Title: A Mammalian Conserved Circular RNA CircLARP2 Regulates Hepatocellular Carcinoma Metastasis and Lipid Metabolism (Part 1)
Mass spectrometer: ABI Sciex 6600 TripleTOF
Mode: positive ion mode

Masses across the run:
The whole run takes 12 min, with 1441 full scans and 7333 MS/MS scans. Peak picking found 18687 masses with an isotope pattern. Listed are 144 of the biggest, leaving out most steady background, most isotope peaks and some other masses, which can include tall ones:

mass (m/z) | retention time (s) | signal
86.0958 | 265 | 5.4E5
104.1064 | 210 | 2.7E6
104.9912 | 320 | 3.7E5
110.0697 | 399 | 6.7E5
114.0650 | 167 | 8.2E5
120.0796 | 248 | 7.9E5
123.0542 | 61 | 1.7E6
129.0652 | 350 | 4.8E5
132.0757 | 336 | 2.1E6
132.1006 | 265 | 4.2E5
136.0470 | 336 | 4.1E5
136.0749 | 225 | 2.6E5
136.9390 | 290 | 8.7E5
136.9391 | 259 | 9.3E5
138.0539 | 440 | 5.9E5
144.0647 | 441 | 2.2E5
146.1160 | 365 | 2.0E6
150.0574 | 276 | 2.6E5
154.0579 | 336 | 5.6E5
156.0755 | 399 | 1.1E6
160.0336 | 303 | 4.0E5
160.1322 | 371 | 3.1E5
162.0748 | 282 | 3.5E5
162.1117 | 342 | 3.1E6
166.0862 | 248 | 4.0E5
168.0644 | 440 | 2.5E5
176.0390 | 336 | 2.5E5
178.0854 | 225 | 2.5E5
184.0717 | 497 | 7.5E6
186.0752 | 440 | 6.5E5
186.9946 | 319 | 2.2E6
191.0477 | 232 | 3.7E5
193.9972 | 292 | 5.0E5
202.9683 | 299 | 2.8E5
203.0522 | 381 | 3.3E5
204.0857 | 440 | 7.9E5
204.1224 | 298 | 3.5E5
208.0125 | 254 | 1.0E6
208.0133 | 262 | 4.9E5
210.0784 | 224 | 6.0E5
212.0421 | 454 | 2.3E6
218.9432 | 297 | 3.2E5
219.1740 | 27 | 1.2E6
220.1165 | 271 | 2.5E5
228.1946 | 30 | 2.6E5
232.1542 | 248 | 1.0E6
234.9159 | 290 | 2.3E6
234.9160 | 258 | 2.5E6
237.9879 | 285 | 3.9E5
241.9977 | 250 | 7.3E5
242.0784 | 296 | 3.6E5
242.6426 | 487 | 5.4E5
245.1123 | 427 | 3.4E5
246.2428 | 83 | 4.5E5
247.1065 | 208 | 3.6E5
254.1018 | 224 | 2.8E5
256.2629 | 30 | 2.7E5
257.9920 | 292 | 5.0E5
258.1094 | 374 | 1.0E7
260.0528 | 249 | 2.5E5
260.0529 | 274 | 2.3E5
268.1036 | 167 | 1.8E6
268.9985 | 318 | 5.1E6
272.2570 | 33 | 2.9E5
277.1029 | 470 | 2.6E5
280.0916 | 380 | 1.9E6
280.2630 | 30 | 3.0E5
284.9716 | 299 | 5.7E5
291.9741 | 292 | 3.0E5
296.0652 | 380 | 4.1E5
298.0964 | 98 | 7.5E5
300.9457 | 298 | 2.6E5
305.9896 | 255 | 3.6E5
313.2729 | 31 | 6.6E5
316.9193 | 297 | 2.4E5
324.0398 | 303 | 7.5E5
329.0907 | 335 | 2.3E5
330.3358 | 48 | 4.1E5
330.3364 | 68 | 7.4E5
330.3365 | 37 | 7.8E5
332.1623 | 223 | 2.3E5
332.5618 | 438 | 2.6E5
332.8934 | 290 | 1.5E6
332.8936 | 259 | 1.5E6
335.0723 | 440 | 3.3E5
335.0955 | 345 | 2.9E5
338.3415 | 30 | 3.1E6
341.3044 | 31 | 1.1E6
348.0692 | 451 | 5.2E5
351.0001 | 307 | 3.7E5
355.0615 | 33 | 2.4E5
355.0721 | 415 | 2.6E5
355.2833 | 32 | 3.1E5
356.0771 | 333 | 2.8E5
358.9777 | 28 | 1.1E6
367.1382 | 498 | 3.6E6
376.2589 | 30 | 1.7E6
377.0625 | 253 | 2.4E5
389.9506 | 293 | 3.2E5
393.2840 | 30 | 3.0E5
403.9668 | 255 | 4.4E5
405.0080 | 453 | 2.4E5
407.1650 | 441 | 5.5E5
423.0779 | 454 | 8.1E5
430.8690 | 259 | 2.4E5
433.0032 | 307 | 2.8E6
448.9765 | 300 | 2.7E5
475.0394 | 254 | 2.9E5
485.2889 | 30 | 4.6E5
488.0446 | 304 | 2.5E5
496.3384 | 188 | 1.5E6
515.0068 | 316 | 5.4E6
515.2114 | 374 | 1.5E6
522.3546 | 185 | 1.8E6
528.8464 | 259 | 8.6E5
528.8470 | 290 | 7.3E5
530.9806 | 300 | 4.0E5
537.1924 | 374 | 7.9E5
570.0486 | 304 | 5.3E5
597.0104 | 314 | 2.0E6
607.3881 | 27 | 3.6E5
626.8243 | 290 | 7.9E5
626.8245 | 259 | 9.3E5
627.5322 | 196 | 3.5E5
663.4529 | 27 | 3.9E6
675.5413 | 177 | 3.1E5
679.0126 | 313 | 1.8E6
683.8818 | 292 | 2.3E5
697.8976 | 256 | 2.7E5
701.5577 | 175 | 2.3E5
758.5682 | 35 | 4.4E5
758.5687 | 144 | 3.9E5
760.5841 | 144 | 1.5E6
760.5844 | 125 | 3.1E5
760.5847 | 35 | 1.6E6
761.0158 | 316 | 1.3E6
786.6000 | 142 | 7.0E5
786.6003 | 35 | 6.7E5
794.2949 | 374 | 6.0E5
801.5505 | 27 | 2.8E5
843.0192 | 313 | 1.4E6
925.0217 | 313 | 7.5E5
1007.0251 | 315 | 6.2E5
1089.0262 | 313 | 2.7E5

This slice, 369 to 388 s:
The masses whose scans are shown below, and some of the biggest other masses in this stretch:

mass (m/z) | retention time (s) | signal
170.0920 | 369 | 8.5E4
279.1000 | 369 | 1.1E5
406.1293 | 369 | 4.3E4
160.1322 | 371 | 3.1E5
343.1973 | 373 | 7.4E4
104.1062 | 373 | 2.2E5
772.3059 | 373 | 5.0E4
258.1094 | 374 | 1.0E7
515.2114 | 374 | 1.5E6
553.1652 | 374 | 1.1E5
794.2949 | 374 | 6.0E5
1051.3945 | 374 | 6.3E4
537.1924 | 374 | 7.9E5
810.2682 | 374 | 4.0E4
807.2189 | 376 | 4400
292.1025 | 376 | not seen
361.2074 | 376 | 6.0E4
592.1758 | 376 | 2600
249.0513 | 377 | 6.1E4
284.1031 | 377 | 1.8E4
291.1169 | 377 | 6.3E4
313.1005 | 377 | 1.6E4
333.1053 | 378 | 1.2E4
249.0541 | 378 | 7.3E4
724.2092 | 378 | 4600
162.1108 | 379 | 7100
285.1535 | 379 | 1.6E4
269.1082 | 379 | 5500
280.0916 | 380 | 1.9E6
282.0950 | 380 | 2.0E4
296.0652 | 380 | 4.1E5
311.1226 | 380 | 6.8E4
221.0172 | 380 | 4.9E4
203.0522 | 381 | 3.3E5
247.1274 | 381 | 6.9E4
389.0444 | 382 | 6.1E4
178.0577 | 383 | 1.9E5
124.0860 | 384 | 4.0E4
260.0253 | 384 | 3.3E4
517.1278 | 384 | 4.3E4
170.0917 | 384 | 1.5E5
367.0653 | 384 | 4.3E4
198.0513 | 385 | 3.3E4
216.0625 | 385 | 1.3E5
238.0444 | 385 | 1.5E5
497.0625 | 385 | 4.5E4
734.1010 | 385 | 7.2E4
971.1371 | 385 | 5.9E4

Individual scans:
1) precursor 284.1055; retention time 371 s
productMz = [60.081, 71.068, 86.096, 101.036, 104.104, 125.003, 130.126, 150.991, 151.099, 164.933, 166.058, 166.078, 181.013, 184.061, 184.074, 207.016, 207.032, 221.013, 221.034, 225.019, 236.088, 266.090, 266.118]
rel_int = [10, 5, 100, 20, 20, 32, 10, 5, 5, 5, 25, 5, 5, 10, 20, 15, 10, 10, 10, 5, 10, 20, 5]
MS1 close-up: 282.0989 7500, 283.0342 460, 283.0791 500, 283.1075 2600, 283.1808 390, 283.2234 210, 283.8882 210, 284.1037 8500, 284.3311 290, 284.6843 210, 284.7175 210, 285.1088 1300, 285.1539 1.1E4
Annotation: Small ions: 86.096 C5H12N+, 60.081 C3H10N+. Formula: undetermined. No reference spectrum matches.

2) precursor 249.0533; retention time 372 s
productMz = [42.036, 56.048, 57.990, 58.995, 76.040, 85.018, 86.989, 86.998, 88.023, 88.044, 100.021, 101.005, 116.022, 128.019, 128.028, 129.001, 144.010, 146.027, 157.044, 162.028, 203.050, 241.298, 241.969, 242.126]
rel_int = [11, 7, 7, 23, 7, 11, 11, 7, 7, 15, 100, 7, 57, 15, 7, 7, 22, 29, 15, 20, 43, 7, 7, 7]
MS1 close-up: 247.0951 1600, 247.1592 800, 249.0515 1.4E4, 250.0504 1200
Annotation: Likely formula C8H12N2O5S ([M+H]+, ion C8H13N2O5S+). Estimated probability 0.92. Likely class: Carboxylic acids and derivatives. This scan alone may not settle the call.
Structure candidates for C8H12N2O5S [M+H]+, most likely first:
- CC1(C(=O)O)NC(C(=O)NCC(=O)O)CS1 (in silico), p=0.16
- O=C(O)CNC(=O)C1CSCC(C(=O)O)N1 (in silico), p=0.03
- something else, p=0.81
Annotated peaks:
- m/z 58.995 C2H3S+
- m/z 76.040 C2H6NO2+
- m/z 86.989 C3H3OS+
- m/z 100.021 C4H6NS+
- m/z 101.005 C4H5OS+
- m/z 129.001 C5H5O2S+
- m/z 144.010 C5H6NO2S+
- m/z 146.027 C5H8NO2S+
- m/z 203.050 C7H11N2O3S+ (CH2O2 lost)

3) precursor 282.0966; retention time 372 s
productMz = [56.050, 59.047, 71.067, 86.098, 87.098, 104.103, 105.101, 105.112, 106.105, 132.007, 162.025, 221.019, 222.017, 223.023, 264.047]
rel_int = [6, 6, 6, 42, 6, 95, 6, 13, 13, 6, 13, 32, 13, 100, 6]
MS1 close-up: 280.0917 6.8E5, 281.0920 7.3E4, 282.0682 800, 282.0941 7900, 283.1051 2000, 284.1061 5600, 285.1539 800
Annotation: Losses from the precursor: C3H9N to 223.023. Small ions: 105.101 C4H13N2O+, 56.050 C3H6N+. Formula: undetermined. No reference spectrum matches.

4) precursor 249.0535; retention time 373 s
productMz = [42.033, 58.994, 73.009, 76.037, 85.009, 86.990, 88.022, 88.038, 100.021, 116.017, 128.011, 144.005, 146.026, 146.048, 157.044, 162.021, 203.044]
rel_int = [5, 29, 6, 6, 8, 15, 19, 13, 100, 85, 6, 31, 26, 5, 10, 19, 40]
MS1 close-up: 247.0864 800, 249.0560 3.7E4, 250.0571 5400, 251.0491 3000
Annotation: Likely formula C8H12N2O5S ([M+H]+, ion C8H13N2O5S+). Estimated probability 0.95. Likely class: Carboxylic acids and derivatives.
Structure candidates for C8H12N2O5S [M+H]+, most likely first:
- CC1(C(=O)O)NC(C(=O)NCC(=O)O)CS1 (in silico), p=0.17
- O=C(O)CNC(=O)C1CSCC(C(=O)O)N1 (in silico), p=0.03
- something else, p=0.80
Annotated peaks:
- m/z 42.033 C2H4N+
- m/z 58.994 C2H3S+
- m/z 73.009 C3H5S+
- m/z 85.009 C4H5S+
- m/z 86.990 C3H3OS+
- m/z 88.022 C3H6NS+
- m/z 88.038 C3H6NO2+
- m/z 100.021 C4H6NS+
- m/z 116.017 C4H6NOS+
- m/z 146.026 C5H8NO2S+
- m/z 162.021 C5H8NO3S+ (C3H5NO2 lost)

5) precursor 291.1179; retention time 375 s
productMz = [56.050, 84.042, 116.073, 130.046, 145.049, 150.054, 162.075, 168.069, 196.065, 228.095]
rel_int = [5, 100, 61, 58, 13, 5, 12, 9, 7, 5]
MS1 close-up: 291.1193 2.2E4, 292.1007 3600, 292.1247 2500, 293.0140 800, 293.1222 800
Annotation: Composition C11H19N2O7+; not identified further. This scan alone may not settle the call.

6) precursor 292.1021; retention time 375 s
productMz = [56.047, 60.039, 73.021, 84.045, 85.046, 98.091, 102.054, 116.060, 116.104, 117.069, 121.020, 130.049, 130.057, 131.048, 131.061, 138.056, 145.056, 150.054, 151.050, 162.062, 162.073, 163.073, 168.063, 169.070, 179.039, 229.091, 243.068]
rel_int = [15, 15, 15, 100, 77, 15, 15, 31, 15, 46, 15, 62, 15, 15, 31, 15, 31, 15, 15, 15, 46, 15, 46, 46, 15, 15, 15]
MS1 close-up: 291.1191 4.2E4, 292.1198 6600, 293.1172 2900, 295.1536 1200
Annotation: Best ion formula, uncertain: C11H18NO8+.

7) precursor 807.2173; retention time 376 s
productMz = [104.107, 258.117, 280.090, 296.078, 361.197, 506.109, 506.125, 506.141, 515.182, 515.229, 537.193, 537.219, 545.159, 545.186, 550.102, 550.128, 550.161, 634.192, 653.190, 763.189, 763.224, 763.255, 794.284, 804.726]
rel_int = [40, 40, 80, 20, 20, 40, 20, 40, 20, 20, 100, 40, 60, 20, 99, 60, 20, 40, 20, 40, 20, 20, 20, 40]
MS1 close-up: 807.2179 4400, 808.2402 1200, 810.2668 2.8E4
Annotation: Losses from the precursor: CO2 to 763.224. Small ions: 104.107 C5H14NO+. Often a marker: 104.107 (choline); isomers are possible. Formula: undetermined. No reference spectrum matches.

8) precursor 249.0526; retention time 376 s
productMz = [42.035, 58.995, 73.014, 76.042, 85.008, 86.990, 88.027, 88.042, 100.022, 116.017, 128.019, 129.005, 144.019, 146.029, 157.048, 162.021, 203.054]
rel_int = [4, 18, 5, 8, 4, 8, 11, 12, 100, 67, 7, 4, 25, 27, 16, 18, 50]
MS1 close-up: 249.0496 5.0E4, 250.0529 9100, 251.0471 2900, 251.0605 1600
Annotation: Likely formula C8H12N2O5S ([M+H]+, ion C8H13N2O5S+). Estimated probability 0.96. Likely class: Carboxylic acids and derivatives.
Structure candidates for C8H12N2O5S [M+H]+, most likely first:
- CC1(C(=O)O)NC(C(=O)NCC(=O)O)CS1 (in silico), p=0.17
- O=C(O)CNC(=O)C1CSCC(C(=O)O)N1 (in silico), p=0.03
- something else, p=0.80
Annotated peaks:
- m/z 42.035 C2H4N+
- m/z 58.995 C2H3S+
- m/z 86.990 C3H3OS+
- m/z 100.022 C4H6NS+
- m/z 116.017 C4H6NOS+
- m/z 157.048 C7H9O4+ (CH4N2OS lost)
- m/z 162.021 C5H8NO3S+ (C3H5NO2 lost)

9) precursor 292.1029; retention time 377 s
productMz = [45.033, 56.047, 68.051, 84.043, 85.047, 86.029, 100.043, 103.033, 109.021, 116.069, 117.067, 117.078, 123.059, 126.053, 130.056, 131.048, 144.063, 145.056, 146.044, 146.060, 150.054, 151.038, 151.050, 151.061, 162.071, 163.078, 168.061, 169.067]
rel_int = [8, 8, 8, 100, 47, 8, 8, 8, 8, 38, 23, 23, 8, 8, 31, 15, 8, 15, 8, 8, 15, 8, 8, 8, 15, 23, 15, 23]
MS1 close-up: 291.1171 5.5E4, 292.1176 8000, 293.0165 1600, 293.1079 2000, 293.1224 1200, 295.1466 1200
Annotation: Composition C11H18NO8+; not identified further. Another ion of the same compound would help confirm this.

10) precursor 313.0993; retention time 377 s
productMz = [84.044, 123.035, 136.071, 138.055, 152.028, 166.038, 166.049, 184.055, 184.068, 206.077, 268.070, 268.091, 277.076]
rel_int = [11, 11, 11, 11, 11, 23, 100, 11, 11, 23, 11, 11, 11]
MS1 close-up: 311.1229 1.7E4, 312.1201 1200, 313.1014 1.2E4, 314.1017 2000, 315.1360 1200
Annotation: Likely formula C11H18N2O7 ([M+Na]+, ion C11H18N2NaO7+). Estimated probability 0.91. Likely class: Carboxylic acids and derivatives. Another ion of the same compound would help confirm this.
Annotated peaks:
- m/z 84.044 C4H6NO+
- m/z 138.055 C7H8NO2+
- m/z 166.049 C8H8NO3+
- m/z 206.077 C9H13NNaO3+

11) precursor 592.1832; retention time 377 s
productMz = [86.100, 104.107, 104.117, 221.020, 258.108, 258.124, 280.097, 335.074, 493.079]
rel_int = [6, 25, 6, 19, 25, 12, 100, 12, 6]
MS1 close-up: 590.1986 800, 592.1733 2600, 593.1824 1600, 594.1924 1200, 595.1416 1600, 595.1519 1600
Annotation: Small ions: 104.117 C4H14N3+, 104.107 C5H14NO+. Often a marker: 104.107 (choline); isomers are possible. Formula: undetermined. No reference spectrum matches.

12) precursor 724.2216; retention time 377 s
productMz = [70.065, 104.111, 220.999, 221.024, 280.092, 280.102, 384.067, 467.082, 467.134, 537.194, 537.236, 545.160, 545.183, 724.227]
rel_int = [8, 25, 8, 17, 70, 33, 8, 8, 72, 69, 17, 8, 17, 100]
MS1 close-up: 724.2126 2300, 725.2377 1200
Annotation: Small ions: 70.065 C4H8N+. Ranked ion formulas (unconfirmed): C36H38NO15+ 0.20. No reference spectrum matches.

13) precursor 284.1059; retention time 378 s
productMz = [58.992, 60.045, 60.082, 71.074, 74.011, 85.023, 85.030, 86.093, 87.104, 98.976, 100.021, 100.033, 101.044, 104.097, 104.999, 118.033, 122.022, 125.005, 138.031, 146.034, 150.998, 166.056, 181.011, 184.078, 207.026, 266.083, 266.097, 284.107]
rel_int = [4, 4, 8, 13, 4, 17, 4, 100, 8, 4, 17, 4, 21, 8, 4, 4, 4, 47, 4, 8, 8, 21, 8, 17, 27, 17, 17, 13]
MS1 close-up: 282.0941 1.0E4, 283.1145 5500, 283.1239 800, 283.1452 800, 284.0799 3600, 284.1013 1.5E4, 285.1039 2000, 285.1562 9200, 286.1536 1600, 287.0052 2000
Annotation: Losses from the precursor: H2O to 266.097. Small ions: 60.082 C3H10N+. Formula: undetermined. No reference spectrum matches.

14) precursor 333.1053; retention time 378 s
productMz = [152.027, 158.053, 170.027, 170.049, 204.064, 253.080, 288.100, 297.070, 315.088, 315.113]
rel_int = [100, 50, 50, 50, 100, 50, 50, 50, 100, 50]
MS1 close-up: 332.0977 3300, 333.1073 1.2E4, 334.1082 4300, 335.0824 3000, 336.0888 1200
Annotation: Composition C14H18N2NaO6+; not identified further. Another ion of the same compound would help confirm this. Much of the strong signal is not assigned to this ion.

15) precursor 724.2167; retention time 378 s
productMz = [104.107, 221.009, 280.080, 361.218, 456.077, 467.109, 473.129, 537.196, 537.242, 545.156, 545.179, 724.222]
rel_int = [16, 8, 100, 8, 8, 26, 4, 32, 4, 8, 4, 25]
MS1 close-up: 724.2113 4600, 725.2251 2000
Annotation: Small ions: 104.107 C5H14NO+. Often a marker: 104.107 (choline); isomers are possible. Ranked ion formulas (unconfirmed): C34H39NNaO15+ 0.11. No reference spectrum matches.

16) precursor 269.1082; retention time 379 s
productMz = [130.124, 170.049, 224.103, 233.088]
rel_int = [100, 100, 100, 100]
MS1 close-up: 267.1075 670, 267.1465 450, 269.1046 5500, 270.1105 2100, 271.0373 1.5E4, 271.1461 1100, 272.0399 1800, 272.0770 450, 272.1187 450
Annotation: Best ion formula, uncertain: C10H18N2NaO5+. Another ion of the same compound would help confirm this.

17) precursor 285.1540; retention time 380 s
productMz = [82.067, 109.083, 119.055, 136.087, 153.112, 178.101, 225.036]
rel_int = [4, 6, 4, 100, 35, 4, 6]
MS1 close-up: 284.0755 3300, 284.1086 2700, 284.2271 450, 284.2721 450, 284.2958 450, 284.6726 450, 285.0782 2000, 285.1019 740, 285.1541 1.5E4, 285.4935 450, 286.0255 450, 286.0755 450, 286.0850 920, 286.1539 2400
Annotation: Losses from the precursor: C5H8O4 to 153.112. Ranked ion formulas (unconfirmed): C12H21N4O4+ 0.13. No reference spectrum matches.

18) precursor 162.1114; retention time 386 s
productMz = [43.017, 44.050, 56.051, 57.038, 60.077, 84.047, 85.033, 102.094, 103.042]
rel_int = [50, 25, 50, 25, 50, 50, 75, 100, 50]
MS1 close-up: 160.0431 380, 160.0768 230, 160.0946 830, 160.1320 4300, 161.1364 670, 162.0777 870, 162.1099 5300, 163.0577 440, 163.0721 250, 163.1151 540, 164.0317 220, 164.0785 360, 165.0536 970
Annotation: Small ions: 44.050 C2H6N+, 43.017 C2H3O+. Formula: undetermined. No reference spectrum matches.

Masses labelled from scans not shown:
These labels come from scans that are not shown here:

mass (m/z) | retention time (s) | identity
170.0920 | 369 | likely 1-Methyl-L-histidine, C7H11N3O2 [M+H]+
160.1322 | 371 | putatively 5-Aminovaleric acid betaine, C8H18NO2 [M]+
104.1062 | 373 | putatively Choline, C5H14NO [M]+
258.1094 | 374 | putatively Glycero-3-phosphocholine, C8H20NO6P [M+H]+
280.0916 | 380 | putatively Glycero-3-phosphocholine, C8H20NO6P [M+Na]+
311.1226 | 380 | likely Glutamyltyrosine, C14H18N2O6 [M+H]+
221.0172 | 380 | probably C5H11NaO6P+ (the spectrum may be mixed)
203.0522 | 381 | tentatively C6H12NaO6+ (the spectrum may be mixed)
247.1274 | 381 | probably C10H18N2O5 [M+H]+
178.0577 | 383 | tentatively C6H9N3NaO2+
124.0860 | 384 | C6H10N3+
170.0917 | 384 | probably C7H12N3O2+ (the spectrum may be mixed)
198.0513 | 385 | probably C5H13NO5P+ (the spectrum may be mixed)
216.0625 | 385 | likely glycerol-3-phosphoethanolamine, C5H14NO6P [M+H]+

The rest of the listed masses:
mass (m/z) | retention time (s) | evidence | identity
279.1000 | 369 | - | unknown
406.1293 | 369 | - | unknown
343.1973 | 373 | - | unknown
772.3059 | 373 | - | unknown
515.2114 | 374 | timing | probably [2M+H]+ of the molecule that gives 258.1094 (putatively Glycero-3-phosphocholine)
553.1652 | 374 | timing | probably [2M+K]+ of the molecule that gives 258.1094 (putatively Glycero-3-phosphocholine)
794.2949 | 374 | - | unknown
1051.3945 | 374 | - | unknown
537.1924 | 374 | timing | probably [2M+Na]+ of the molecule that gives 258.1094 (putatively Glycero-3-phosphocholine)
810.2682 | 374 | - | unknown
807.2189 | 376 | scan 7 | unknown
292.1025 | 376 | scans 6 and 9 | tentatively C11H18NO8+ (not in the survey scan, so doubtful)
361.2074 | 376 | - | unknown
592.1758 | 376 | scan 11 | unknown
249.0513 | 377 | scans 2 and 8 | probably C8H12N2O5S [M+H]+
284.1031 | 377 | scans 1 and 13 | unknown
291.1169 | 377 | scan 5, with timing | probably [M+H]+ of the molecule that gives 313.1005 (C11H18N2O7)
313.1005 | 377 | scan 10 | probably C11H18N2O7 [M+Na]+
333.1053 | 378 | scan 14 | probably C14H18N2NaO6+ (the spectrum may be mixed)
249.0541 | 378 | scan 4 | probably C8H12N2O5S [M+H]+
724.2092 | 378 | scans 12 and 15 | unknown
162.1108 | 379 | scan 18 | unknown
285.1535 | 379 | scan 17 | unknown
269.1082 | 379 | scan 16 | tentatively C10H18N2NaO5+
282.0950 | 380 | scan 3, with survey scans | probably an isotope peak of 280.0916
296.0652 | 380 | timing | probably [M+K]+ of the molecule that gives 280.0916 (putatively Glycero-3-phosphocholine)
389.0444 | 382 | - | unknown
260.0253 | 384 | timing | probably [M+2Na-H]+ of the molecule that gives 216.0625 (likely glycerol-3-phosphoethanolamine)
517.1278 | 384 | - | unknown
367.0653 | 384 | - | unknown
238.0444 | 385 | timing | probably [M+Na]+ of the molecule that gives 216.0625 (likely glycerol-3-phosphoethanolamine)
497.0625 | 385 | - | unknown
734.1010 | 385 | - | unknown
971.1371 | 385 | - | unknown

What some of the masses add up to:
- At 374 s, 4 masses probably come from one molecule, putatively Glycero-3-phosphocholine (C8H20NO6P): 258.1094 [M+H]+, 515.2114 [2M+H]+, 537.1924 [2M+Na]+ and 553.1652 [2M+K]+.
- At 377 s, 2 masses probably come from one molecule, C11H18N2O7: 313.1005 [M+Na]+ and 291.1169 [M+H]+.
- At 380 s, 2 masses probably come from one molecule, putatively Glycero-3-phosphocholine (C8H20NO6P): 280.0916 [M+Na]+ and 296.0652 [M+K]+.
- At 385 s, 3 masses probably come from one molecule, likely glycerol-3-phosphoethanolamine (C5H14NO6P): 216.0625 [M+H]+, 238.0444 [M+Na]+ and 260.0253 [M+2Na-H]+.